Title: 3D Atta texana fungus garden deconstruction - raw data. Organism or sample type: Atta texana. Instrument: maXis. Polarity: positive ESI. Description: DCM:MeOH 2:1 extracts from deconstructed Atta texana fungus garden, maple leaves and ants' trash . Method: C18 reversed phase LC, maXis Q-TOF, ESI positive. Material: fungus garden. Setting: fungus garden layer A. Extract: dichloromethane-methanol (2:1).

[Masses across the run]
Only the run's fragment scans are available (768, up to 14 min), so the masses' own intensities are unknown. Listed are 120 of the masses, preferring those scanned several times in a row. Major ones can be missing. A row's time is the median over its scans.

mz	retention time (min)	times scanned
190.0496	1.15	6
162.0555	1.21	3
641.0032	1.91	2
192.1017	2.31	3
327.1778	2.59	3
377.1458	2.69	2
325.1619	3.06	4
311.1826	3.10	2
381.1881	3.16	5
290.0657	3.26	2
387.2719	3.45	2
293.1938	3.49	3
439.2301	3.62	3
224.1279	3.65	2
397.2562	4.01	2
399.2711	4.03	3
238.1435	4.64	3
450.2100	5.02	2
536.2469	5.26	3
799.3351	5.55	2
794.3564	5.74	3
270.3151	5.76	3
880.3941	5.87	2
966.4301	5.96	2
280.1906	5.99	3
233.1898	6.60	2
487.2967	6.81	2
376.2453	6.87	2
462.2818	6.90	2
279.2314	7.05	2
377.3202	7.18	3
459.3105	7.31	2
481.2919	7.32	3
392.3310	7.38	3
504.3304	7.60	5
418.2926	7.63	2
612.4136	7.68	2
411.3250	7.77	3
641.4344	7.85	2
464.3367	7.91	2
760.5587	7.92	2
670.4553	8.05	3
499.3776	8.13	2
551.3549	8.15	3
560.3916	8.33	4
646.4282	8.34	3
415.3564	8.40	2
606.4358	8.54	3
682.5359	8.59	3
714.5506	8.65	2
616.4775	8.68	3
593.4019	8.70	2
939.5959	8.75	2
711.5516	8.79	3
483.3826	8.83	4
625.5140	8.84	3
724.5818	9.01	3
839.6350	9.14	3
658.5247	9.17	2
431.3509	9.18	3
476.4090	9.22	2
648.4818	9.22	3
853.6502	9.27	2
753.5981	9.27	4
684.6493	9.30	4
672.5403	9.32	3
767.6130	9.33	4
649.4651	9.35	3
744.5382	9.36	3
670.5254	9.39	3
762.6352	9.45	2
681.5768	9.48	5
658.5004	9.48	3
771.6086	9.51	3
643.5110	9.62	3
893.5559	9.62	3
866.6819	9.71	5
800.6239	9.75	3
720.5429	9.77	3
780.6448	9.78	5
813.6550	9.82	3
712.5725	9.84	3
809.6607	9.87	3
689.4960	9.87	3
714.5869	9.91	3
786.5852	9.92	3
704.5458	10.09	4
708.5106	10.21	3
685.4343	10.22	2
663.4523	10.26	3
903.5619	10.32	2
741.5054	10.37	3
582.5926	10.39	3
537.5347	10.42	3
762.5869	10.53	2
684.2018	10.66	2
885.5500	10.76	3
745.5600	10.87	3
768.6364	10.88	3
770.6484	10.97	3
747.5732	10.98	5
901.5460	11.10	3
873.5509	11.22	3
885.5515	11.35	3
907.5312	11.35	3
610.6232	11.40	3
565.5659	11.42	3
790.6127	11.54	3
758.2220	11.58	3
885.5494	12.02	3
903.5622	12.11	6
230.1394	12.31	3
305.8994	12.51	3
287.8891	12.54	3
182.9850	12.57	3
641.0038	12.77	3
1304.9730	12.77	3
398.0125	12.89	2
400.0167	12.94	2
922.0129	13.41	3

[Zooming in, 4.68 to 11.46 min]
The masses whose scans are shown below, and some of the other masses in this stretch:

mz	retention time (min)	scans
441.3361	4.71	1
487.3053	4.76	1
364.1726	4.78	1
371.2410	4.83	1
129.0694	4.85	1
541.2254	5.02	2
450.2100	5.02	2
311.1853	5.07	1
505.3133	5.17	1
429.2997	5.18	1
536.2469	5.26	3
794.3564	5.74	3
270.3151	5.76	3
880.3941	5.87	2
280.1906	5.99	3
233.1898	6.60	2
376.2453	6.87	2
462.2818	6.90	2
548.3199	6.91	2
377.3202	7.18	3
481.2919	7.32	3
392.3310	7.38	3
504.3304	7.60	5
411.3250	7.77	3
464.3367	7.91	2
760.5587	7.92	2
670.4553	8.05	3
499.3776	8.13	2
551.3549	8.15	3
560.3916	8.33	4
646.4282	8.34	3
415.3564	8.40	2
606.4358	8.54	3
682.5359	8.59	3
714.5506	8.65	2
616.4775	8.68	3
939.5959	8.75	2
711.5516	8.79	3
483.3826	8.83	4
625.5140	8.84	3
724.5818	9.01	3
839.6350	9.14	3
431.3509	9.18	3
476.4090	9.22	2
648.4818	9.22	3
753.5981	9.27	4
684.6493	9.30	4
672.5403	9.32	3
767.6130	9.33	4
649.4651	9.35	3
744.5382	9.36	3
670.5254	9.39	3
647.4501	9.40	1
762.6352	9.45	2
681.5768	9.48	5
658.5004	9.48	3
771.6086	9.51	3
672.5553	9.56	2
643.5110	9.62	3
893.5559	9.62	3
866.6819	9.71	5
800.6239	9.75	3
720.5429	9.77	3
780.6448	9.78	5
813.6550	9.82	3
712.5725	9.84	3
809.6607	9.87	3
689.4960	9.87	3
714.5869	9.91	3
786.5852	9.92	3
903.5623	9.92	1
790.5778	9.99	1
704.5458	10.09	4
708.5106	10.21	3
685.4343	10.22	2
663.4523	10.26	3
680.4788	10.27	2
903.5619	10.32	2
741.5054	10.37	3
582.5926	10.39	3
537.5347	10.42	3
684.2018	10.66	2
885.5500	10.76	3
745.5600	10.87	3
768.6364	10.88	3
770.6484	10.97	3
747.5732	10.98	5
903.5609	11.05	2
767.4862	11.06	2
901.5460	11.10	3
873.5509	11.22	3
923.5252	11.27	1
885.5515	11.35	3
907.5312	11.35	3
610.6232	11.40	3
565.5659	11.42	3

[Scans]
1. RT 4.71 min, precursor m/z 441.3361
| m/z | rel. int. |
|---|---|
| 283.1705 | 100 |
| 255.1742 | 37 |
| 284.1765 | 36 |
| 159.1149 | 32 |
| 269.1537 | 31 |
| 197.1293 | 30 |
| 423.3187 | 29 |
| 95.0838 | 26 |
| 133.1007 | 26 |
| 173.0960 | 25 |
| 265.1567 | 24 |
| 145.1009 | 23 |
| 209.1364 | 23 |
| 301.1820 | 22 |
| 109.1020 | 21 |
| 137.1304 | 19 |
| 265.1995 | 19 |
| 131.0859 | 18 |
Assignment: Ion formula C29H45O3+; adduct and structure open.

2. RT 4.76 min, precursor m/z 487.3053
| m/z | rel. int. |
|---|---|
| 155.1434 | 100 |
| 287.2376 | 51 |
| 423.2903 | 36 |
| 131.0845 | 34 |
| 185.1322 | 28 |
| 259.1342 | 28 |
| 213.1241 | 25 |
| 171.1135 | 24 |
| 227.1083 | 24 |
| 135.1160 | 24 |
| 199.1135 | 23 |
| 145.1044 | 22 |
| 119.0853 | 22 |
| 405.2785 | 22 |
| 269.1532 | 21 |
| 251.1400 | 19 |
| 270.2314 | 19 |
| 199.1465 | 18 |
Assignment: Ion formula C29H43O6+; adduct and structure open.

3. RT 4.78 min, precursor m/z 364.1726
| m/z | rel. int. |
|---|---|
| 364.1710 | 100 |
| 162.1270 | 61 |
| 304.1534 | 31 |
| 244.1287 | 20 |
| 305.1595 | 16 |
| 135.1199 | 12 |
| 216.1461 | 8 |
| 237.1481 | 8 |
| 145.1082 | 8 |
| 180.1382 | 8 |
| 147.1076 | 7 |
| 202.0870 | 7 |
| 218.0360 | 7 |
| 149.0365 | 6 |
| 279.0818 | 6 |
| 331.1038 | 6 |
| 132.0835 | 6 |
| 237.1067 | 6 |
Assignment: Tentative composition C17H27NNaO6+. A better scan would help confirm this.
Fragment ions:
  364.1710 precursor
  305.1595 C15H24NNaO4+•
  304.1534 C17H22NO4+
  237.1481 C14H21O3+
  180.1382 C11H18NO+
  162.1270 C11H16N+

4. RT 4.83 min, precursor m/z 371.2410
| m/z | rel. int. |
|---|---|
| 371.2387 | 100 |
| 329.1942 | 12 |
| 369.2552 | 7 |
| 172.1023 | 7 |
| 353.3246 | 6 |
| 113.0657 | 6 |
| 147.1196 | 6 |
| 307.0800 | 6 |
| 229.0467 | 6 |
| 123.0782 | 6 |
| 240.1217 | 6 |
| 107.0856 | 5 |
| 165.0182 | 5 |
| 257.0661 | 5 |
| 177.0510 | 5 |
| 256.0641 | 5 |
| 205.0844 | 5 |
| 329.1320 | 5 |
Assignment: Tentative composition C18H36NaO6+. A better scan would help confirm this.

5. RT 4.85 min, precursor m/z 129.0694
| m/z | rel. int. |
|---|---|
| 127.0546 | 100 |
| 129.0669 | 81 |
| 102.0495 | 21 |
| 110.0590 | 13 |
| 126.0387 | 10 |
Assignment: Ion formula C10H9+; adduct and structure open.

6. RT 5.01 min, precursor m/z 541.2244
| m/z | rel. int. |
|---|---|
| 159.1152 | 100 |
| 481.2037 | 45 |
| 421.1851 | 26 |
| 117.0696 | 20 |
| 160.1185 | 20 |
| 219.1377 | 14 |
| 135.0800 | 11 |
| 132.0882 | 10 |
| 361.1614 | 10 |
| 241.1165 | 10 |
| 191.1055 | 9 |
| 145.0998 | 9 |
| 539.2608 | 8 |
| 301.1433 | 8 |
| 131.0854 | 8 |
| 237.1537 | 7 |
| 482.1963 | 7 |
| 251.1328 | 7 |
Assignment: Tentative composition C24H38NaO12+.
Fragment ions:
  481.2037 C22H34NaO10+ (loss of C2H4O2)
  361.1614 C18H26NaO6+
  219.1377 C14H19O2+
  191.1055 C12H15O2+
  135.0800 C9H11O+
  131.0854 C10H11+
  117.0696 C9H9+

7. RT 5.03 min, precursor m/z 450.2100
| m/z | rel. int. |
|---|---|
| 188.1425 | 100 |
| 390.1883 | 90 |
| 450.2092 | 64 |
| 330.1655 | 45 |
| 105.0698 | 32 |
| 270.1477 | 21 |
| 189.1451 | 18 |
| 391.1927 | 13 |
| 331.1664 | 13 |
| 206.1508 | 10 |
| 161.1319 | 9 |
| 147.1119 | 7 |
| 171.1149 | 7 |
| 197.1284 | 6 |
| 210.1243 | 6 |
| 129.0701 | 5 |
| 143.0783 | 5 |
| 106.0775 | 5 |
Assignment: Precursor loses C2H4O2 to 390.1883, C6H12O6 to 270.1477. Fragments with one fitting formula: 161.1319 C12H17+, 147.1119 C6H15N2O2+, 129.0701 C10H9+, 105.0698 C8H9+.

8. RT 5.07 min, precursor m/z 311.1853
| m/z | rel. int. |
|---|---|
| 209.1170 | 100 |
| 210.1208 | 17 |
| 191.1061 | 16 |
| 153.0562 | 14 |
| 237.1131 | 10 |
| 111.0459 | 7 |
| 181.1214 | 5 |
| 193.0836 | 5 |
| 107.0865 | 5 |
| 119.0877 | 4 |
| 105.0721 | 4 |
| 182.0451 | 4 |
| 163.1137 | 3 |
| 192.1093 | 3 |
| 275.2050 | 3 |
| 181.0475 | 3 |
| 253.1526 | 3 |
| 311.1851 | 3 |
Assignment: Tentative composition C17H27O5+. A better scan would help confirm this.
Fragment ions:
  311.1851 precursor
  237.1131 C13H17O4+ (loss of C4H10O)
  209.1170 C12H17O3+
  191.1061 C12H15O2+
  181.1214 C11H17O2+

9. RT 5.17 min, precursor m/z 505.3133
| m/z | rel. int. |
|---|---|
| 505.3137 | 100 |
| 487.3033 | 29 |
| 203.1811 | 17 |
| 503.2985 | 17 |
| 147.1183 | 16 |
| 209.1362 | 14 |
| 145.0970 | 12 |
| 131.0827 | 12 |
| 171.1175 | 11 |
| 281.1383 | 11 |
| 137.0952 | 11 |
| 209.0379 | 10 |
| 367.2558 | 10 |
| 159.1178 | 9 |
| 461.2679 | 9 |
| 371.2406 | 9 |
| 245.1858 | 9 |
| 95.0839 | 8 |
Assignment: Tentative composition C27H46NaO7+.

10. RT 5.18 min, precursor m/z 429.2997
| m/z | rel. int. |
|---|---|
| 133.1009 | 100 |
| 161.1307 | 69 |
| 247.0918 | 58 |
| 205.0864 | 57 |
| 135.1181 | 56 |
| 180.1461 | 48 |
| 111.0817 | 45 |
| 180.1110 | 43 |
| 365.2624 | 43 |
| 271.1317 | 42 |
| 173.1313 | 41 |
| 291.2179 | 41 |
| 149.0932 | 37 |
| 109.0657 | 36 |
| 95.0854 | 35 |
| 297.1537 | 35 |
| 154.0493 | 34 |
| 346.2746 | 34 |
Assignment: Tentative composition C27H41O4+.

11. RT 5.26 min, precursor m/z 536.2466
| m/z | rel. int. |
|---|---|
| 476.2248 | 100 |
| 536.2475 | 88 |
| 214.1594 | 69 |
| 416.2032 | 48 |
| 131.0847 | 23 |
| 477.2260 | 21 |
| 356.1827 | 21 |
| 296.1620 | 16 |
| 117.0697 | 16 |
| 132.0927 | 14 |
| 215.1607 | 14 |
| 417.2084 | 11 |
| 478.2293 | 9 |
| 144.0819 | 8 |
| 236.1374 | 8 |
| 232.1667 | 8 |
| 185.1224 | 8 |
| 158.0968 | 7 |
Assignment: Precursor loses C2H4O2 to 476.2248, C6H12O6 to 356.1827. Fragments with one fitting formula: 158.0968 C11H12N+, 131.0847 C10H11+, 117.0697 C9H9+.

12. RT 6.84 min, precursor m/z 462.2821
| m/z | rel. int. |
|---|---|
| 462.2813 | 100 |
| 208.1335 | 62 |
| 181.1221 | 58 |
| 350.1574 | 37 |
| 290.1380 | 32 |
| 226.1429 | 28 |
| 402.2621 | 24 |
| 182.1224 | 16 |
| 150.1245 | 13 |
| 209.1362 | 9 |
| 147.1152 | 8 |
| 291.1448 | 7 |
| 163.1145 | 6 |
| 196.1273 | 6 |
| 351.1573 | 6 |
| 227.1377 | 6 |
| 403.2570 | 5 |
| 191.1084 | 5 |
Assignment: Tentative composition C24H41NNaO6+.
Fragment ions:
  462.2813 precursor
  402.2621 C22H37NNaO4+ (loss of C2H4O2)
  350.1574 C16H25NNaO6+
  291.1448 C14H22NNaO4+•
  226.1429 C12H20NO3+
  208.1335 C12H18NO2+
  181.1221 C11H17O2+
  150.1245 C8H17NNa+

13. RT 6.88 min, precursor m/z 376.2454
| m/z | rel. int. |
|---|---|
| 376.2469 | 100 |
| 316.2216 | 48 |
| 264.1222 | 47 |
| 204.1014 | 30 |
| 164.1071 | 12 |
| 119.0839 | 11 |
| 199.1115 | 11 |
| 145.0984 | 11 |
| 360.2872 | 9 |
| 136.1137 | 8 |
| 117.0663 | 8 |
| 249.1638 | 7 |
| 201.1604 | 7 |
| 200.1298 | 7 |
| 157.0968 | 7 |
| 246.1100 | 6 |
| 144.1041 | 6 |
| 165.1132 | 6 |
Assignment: Ion formula C20H35NNaO4+; adduct and structure open. Another ion of the same compound would help confirm this.

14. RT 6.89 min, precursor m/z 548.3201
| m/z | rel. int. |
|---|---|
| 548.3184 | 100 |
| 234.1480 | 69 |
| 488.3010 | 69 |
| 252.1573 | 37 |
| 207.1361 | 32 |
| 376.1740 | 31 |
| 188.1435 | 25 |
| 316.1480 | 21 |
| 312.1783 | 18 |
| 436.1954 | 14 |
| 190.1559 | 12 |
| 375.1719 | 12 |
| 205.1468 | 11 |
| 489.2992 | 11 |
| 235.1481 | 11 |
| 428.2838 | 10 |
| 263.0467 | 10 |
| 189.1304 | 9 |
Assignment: C28H47NNaO8+; most likely C28H47NO8 as [M+Na]+. No structure assigned. A better scan would help confirm this.
Fragment ions:
  548.3184 precursor
  488.3010 C28H42NO6+
  436.1954 C20H31NNaO8+
  376.1740 C18H27NNaO6+
  312.1783 C14H27NNaO5+
  252.1573 C12H23NNaO3+
  235.1481 C18H19+
  234.1480 C14H20NO2+
  207.1361 C11H20NaO2+
  205.1468 C13H19NO+•
  190.1559 C11H21NNa+
  188.1435 C13H18N+

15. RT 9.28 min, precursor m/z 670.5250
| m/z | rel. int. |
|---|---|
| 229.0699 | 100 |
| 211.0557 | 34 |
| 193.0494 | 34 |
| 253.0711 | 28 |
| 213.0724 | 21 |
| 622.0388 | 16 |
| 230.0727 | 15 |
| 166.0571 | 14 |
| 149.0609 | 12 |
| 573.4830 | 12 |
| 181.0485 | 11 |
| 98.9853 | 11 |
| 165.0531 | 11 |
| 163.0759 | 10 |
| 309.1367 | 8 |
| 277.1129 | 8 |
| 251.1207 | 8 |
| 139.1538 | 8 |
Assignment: C38H72NO8+; most likely C38H68O8 as [M+NH4]+. No structure assigned. A better scan would help confirm this.
Possible structures for C38H68O8 [M+NH4]+ (probability):
  CCCCCCCCCCCCC(O)C1CCC(C(O)CCCC2OC(C)(C)OC2CCCCCC(O)CC2=CC(C)OC2=O)O1 0.15
  CCCCCCCCCCCCC(O)C1CCC(C(O)CCC2CC(CCCCCC(O)CC3=CC(C)OC3=O)OC(C)(C)O2)O1 0.09
  CCCCCCCCCCCCC1OC(C)(C)OC1CCC(O)C1CCC(CC(O)CCCCCC(O)CC2=CC(C)OC2=O)O1 0.07
  CCCCCCCCCCCCC(O)C1CCC(C(O)CCC(O)C2CCC(CCCCCCC(O)CC3=CC(C)OC3=O)O2)O1 0.04
  something else 0.65
Fragment ions:
  253.0711 C12H13O6+
  229.0699 C10H13O6+
  193.0494 C10H9O4+
  181.0485 C9H9O4+
  163.0759 C10H11O2+

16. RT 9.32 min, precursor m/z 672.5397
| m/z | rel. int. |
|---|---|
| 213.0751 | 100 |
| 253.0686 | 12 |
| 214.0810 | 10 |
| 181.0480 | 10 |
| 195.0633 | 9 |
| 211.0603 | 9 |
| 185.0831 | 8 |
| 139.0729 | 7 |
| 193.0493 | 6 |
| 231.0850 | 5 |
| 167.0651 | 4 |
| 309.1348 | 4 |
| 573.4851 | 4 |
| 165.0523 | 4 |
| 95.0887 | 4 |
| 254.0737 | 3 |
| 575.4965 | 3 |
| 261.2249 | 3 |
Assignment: Tentative composition C38H74NO8+.
Fragment ions:
  231.0850 C10H15O6+
  213.0751 C10H13O5+
  211.0603 C10H11O5+
  193.0493 C10H9O4+

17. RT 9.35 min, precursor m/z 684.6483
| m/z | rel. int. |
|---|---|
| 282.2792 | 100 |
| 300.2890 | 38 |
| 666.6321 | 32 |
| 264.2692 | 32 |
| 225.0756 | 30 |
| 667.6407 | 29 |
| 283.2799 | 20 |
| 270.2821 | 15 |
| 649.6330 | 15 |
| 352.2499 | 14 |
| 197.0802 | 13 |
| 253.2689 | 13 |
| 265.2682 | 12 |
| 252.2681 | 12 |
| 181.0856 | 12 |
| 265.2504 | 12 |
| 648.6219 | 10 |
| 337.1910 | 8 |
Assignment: C42H86NO5+; most likely C42H85NO5 as [M+H]+. No structure assigned.
Fragment ions:
  300.2890 C18H38NO2+
  282.2792 C18H36NO+
  264.2692 C18H34N+
  252.2681 C17H34N+
  181.0856 C10H13O3+

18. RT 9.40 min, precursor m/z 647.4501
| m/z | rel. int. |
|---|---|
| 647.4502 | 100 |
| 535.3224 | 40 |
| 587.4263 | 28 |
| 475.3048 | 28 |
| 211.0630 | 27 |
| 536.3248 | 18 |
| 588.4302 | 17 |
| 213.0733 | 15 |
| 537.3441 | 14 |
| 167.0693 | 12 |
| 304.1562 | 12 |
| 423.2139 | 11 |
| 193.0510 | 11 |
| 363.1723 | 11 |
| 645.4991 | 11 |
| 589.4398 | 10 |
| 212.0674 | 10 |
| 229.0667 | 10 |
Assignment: Ion formula C36H64NaO8+; adduct and structure open. A better scan would help confirm this.

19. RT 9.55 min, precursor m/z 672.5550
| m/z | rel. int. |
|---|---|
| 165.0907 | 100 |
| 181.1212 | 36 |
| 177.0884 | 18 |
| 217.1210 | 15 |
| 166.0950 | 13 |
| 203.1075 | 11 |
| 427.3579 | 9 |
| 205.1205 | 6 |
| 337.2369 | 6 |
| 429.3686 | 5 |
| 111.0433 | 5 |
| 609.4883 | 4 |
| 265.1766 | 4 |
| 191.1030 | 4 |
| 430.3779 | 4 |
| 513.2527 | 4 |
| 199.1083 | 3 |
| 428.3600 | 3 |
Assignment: Tentative composition C42H74NO5+. A better scan would help confirm this.
Fragment ions:
  609.4883 C40H65O4+
  427.3579 C29H47O2+
  337.2369 C20H33O4+
  217.1210 C14H17O2+
  203.1075 C13H15O2+
  181.1212 C11H17O2+
  165.0907 C10H13O2+
  111.0433 C6H7O2+

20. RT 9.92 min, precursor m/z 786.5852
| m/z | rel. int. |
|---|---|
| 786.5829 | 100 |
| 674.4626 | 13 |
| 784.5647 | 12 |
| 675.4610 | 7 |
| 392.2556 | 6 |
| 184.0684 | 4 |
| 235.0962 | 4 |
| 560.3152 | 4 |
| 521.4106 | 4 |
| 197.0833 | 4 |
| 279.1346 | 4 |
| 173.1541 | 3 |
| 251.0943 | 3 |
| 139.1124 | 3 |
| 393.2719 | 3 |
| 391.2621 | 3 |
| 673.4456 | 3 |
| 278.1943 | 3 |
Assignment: Fragments with one fitting formula: 173.1541 C10H21O2+, 139.1124 C9H15O+.

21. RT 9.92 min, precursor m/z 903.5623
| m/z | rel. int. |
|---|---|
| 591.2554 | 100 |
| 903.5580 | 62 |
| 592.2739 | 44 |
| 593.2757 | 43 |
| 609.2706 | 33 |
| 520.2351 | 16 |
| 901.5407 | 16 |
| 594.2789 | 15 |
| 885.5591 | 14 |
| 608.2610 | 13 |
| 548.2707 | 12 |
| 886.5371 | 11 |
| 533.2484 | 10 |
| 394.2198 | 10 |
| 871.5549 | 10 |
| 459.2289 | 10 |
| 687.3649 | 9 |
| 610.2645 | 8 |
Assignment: Tentative composition C55H75N4O7+.

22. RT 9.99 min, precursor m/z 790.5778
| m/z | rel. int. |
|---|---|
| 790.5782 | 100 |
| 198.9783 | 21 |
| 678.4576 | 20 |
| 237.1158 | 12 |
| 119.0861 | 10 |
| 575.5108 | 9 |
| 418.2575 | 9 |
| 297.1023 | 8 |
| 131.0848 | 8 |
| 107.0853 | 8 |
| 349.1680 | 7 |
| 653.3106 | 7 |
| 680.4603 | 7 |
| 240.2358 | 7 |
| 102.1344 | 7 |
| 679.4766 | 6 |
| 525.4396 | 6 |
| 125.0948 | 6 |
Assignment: Fragments with one fitting formula: 131.0848 C10H11+, 119.0861 C9H11+, 107.0853 C8H11+.

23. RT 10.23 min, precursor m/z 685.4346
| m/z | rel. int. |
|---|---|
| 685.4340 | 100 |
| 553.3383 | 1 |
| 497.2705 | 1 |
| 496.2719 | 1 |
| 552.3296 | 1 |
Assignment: Tentative composition C42H63NaO4P+. Another ion of the same compound would help confirm this.

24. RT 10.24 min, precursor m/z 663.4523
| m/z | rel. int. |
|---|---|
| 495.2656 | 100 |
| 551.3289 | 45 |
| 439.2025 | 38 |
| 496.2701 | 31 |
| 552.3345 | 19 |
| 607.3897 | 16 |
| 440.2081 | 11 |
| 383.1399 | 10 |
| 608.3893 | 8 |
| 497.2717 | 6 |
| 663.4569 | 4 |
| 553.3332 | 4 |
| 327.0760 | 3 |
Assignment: C42H63O4P, seen as [M+H]+. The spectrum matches Tris(2,4-di-tert-butylphenyl)phosphate, CC(C)(C)c1ccc(OP(=O)(Oc2ccc(C(C)(C)C)cc2C(C)(C)C)Oc2ccc(C(C)(C)C)cc2C(C)(C)C)c(C(C)(C)C)c1 (MSI level 2). Belongs to Organic phosphoric acids and derivatives.
Fragment ions:
  663.4569 precursor
  607.3897 C38H56O4P+ (loss of C4H8)
  551.3289 C34H48O4P+
  495.2656 C30H40O4P+
  439.2025 C26H32O4P+
  383.1399 C22H24O4P+

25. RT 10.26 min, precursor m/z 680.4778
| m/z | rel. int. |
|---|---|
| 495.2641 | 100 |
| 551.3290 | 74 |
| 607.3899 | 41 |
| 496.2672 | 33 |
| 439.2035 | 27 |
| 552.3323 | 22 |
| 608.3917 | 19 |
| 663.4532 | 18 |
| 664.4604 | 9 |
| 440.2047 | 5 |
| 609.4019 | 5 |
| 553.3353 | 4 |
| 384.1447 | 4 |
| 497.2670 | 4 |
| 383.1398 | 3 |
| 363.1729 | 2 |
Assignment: Elutes with scan 24, and the two masses fit one molecule, C42H63O4P, as [M+H]+ there and [M+NH4]+ here. Likely Tris(2,4-di-tert-butylphenyl)phosphate, CC(C)(C)c1ccc(OP(=O)(Oc2ccc(C(C)(C)C)cc2C(C)(C)C)Oc2ccc(C(C)(C)C)cc2C(C)(C)C)c(C(C)(C)C)c1 (C42H63O4P, [M+NH4]+). Likely class: Organic phosphoric acids and derivatives.
Possible structures for C42H63O4P [M+NH4]+ (probability):
  Tris(2,4-di-tert-butylphenyl)phosphate, CC(C)(C)c1ccc(OP(=O)(Oc2ccc(C(C)(C)C)cc2C(C)(C)C)Oc2ccc(C(C)(C)C)cc2C(C)(C)C)c(C(C)(C)C)c1 0.80
  something else 0.20
Fragment ions:
  663.4532 C42H64O4P+ (loss of NH3)
  607.3899 C38H56O4P+ (loss of C4H11N)
  551.3290 C34H48O4P+
  495.2641 C30H40O4P+
  439.2035 C26H32O4P+

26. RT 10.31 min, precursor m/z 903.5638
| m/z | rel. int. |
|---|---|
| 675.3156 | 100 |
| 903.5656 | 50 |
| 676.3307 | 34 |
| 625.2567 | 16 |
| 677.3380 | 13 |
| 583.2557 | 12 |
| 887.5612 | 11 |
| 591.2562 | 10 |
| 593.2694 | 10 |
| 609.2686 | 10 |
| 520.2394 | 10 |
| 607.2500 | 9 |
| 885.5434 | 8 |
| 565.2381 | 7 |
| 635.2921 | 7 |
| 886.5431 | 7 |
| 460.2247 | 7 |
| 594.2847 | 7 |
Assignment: Tentative composition C55H75N4O7+. A better scan would help confirm this.
Fragment ions:
  903.5656 precursor
  675.3156 C40H43N4O6+
  609.2686 C35H37N4O6+
  594.2847 C37H40NO6+
  583.2557 C33H35N4O6+

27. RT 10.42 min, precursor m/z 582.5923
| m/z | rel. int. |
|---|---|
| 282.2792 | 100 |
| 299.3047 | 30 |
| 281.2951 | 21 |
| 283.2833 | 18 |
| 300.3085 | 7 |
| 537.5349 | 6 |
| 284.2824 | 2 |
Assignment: Likely N-[2-(hexadecanoylamino)ethyl]octadecanamide, CCCCCCCCCCCCCCCCCC(=O)NCCNC(=O)CCCCCCCCCCCCCCC or a close isomer (C36H72N2O2, [M+NH4]+).
Fragment ions:
  537.5349 C34H69N2O2+ (loss of C2H7N)
  299.3047 C18H39N2O+
  282.2792 C18H36NO+
  281.2951 C18H37N2+

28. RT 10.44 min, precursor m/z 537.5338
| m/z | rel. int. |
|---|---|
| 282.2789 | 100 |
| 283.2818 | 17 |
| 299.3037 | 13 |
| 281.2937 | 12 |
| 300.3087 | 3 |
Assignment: Tentatively N-[2-(hexadecanoylamino)ethyl]hexadecanamide, CCCCCCCCCCCCCCCC(=O)NCCNC(=O)CCCCCCCCCCCCCCC or a related isomer (C34H68N2O2, [M+H]+). Likely class: Fatty Acyls.
Fragment ions:
  282.2789 C18H36NO+
  281.2937 C18H37N2+

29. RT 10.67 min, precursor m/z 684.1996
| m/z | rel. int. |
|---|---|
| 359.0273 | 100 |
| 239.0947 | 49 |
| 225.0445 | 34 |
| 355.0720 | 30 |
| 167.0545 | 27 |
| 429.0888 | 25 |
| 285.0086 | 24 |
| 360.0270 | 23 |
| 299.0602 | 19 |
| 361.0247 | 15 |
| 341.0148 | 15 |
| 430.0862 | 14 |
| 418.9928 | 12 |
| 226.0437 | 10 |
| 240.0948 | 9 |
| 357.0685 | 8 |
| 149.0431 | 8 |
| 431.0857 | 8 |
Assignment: Likely siloxane background ion.

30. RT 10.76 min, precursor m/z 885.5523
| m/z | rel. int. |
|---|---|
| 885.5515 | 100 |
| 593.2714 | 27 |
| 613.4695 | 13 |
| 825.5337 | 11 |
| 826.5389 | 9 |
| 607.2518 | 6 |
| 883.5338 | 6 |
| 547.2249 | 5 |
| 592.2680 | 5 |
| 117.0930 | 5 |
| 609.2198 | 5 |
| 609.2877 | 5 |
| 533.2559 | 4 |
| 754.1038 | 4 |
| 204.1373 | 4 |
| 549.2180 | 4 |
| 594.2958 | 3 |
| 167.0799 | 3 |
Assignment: Tentative composition C55H73N4O6+.

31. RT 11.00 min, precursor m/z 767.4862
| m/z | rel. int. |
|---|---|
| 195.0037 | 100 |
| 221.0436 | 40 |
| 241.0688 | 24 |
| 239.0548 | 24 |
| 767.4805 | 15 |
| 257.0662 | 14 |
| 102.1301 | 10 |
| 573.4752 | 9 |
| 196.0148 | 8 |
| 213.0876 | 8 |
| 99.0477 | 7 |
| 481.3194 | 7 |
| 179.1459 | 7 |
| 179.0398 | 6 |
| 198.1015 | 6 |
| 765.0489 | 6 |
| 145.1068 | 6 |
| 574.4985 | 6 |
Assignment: Tentative composition C40H73NaO10P+.
Fragment ions:
  767.4805 precursor
  257.0662 C11H13O7+
  241.0688 C9H14NaO6+
  239.0548 C11H11O6+
  221.0436 C11H9O5+
  195.0037 C3H9NaO6P+

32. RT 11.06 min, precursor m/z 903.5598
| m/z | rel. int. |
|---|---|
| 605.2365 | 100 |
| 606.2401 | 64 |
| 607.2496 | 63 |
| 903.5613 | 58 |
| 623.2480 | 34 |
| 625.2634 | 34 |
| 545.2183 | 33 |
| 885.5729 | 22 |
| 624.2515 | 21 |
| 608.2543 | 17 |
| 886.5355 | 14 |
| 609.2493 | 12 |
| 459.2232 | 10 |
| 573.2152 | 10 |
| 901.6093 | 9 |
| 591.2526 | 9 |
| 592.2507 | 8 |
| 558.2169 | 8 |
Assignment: C55H75N4O7+; most likely C55H74N4O7 as [M+H]+. No structure assigned. Likely class: Tetrapyrroles and derivatives. A better scan would help confirm this.
Possible structures for C55H74N4O7 [M+H]+ (probability):
  C=Cc1c(C)c2cc3nc(c4c5nc(cc6[nH]c(cc1[nH]2)c(C)c6CC)C(C)=C5C(=O)OC4(O)C(=O)OC)C(CCC(=O)OCC=C(C)CCCC(C)CCCC(C)CCCC(C)C)C3C 0.13
  something else 0.87
Fragment ions:
  903.5613 precursor
  886.5355 C55H72N3O7+ (loss of NH3)
  625.2634 C35H37N4O7+
  623.2480 C35H35N4O7+
  609.2493 C35H35N3O7+•
  605.2365 C35H33N4O6+
  545.2183 C33H29N4O4+
  459.2232 C23H31N4O6+

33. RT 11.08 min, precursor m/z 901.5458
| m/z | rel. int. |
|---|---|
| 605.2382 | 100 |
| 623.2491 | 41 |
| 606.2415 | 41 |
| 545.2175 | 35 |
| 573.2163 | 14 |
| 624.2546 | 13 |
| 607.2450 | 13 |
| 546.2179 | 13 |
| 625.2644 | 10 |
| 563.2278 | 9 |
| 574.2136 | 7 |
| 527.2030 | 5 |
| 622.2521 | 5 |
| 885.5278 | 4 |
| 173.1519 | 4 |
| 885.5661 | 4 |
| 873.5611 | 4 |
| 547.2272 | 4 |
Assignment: Tentatively C=Cc1c(C)c2cc3nc(c4c5[nH]c(cc6nc(cc1[nH]2)C(C=O)=C6CC)c(C)c5C(=O)C4(O)C(=O)OC)C(CCC(=O)OCC=C(C)CCCC(C)CCCC(C)CCCC(C)C)C3C or a related isomer (C55H72N4O7, [M+H]+). Likely class: Tetrapyrroles and derivatives.
Fragment ions:
  625.2644 C35H37N4O7+
  623.2491 C35H35N4O7+
  622.2521 C36H36N3O7+
  605.2382 C35H33N4O6+
  573.2163 C36H31NO6+•
  563.2278 C33H31N4O5+
  545.2175 C33H29N4O4+

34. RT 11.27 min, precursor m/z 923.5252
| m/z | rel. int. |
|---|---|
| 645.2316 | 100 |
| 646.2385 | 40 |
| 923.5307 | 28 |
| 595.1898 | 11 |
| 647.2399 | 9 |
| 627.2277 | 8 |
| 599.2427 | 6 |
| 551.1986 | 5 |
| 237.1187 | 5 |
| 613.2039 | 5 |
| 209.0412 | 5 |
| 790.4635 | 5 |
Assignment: C55H72N4NaO7+; most likely C55H72N4O7 as [M+Na]+. No structure assigned. A better scan would help confirm this.
Fragment ions:
  923.5307 precursor
  613.2039 C34H30N4NaO6+
  237.1187 C7H17N4O5+

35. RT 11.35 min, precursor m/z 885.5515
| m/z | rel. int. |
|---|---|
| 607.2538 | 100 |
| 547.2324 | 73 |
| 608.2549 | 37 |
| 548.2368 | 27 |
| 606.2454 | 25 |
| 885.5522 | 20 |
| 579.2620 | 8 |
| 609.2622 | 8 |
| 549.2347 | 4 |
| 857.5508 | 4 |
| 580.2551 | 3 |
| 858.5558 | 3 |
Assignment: C55H73N4O6+; most likely C55H72N4O6 as [M+H]+. No structure assigned. Likely class: Tetrapyrroles and derivatives.
Fragment ions:
  885.5522 precursor
  607.2538 C35H35N4O6+
  606.2454 C35H34N4O6+•
  579.2620 C34H35N4O5+
  547.2324 C33H31N4O4+

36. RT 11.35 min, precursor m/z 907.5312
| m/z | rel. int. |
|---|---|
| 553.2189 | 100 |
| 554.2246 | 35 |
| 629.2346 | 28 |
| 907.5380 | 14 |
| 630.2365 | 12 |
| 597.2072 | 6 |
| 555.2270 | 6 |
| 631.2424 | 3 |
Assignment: Appears at about the same time as scan 35, and the two masses fit one molecule, C55H72N4O6, as [M+H]+ there and [M+Na]+ here. The ion is then C55H72N4NaO6+.
Possible structures for C55H72N4O6 [M+Na]+ (probability):
  Pheophytin-b, C=Cc1c(C)c2cc3nc(c4c5[nH]c(cc6nc(cc1[nH]2)C(C=O)=C6CC)c(C)c5C(=O)C4C(=O)OC)C(CCC(=O)OCC=C(C)CCCC(C)CCCC(C)CCCC(C)C)C3C 0.13
  something else 0.87
Fragment ions:
  907.5380 precursor
  629.2346 C35H34N4NaO6+
  597.2072 C34H30N4NaO5+
  553.2189 C33H30N4NaO3+

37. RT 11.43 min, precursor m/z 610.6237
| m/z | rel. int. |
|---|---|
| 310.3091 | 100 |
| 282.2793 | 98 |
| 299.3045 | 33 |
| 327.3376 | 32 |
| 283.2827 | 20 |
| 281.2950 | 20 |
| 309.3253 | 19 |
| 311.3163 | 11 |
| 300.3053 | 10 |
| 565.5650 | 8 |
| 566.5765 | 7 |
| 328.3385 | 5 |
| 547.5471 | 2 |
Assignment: Candidate ion formulas, none certain: C38H80N3O2+ 0.47.

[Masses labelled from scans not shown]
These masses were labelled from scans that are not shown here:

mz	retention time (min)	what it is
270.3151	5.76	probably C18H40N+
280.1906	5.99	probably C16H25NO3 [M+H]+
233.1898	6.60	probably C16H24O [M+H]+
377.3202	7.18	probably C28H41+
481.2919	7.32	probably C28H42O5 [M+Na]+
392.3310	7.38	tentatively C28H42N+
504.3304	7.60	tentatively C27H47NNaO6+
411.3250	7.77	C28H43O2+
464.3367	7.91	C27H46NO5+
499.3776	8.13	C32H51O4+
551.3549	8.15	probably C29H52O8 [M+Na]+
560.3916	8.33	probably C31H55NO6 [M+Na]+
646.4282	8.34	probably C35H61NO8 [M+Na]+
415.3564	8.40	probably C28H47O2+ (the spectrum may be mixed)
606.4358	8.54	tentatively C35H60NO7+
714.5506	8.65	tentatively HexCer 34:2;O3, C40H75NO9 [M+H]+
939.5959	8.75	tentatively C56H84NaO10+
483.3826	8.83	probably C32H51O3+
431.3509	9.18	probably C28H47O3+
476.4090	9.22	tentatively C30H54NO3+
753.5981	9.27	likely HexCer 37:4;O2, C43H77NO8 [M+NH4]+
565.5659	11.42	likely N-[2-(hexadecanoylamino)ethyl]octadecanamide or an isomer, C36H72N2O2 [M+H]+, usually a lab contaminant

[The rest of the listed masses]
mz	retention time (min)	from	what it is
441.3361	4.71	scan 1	probably C29H45O3+
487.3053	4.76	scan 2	probably C29H43O6+
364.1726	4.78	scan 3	tentatively C17H27NNaO6+
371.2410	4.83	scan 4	tentatively C18H36NaO6+
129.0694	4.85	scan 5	probably C10H9+
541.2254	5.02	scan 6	tentatively C24H38NaO12+
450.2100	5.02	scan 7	unknown
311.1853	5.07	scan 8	tentatively C17H27O5+
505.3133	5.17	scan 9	tentatively C27H46NaO7+
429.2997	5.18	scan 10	tentatively C27H41O4+
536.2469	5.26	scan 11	unknown
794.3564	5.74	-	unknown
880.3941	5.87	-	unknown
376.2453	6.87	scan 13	probably C20H35NNaO4+
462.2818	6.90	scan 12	tentatively C24H41NNaO6+
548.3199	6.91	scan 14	probably C28H47NO8 [M+Na]+
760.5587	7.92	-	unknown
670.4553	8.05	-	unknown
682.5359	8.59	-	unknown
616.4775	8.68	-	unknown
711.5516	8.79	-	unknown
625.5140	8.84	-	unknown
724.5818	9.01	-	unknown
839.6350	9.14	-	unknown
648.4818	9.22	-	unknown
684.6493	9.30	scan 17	probably C42H85NO5 [M+H]+
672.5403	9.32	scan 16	tentatively C38H74NO8+
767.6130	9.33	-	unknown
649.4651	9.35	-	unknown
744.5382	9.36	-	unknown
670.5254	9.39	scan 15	probably C38H68O8 [M+NH4]+
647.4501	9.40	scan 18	probably C36H64NaO8+
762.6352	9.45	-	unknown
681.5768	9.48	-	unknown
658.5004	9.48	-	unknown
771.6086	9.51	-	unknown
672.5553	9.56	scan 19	tentatively C42H74NO5+
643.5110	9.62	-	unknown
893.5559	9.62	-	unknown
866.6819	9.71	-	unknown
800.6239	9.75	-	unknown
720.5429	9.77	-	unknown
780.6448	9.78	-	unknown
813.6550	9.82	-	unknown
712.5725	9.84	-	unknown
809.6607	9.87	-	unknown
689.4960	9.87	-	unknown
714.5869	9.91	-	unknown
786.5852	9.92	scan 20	unknown
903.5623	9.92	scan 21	tentatively C55H75N4O7+
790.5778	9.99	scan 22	unknown
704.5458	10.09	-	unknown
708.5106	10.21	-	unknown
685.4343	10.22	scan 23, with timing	probably [M+Na]+ of the molecule that gives 663.4523 (putatively Tris(2,4-di-tert-butylphenyl)phosphate), usually a lab contaminant
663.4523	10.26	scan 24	putatively Tris(2,4-di-tert-butylphenyl)phosphate, C42H63O4P [M+H]+, usually a lab contaminant
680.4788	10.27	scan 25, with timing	probably [M+NH4]+ of the molecule that gives 663.4523 (putatively Tris(2,4-di-tert-butylphenyl)phosphate), usually a lab contaminant
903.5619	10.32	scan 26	tentatively C55H75N4O7+
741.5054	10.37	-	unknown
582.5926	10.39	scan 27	likely N-[2-(hexadecanoylamino)ethyl]octadecanamide or an isomer, C36H72N2O2 [M+NH4]+, usually a lab contaminant
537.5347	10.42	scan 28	tentatively N-[2-(hexadecanoylamino)ethyl]hexadecanamide or an isomer, C34H68N2O2 [M+H]+, usually a lab contaminant
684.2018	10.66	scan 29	probably a siloxane background ion
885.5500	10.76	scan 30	tentatively C55H73N4O6+
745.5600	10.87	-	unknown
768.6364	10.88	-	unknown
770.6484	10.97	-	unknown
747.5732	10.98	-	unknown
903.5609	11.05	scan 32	probably C55H74N4O7 [M+H]+
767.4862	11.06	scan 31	tentatively C40H73NaO10P+
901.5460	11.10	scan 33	tentatively C=Cc1c(C)c2cc3nc(c4c5[nH]c(cc6nc(cc1[nH]2)C(C=O)=C6CC)c(C)c5C(=O)C4(O)C(=O)OC)C(CCC(=O)OCC=C(C)CCCC(C)CCCC(C)CCCC(C)C)C3C or an isomer, C55H72N4O7 [M+H]+
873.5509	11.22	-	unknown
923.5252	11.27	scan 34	probably C55H72N4O7 [M+Na]+
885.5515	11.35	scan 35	probably C55H72N4O6 [M+H]+
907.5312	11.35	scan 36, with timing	probably [M+Na]+ of the molecule that gives 885.5515 (C55H72N4O6)
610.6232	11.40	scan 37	unknown

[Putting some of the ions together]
- At 10.26 min, 3 masses probably come from one molecule, putatively Tris(2,4-di-tert-butylphenyl)phosphate (C42H63O4P), usually a lab contaminant: 663.4523 [M+H]+, 685.4343 [M+Na]+ and 680.4788 [M+NH4]+.
- At 11.35 min, 2 masses probably come from one molecule, C55H72N4O6: 885.5515 [M+H]+ and 907.5312 [M+Na]+.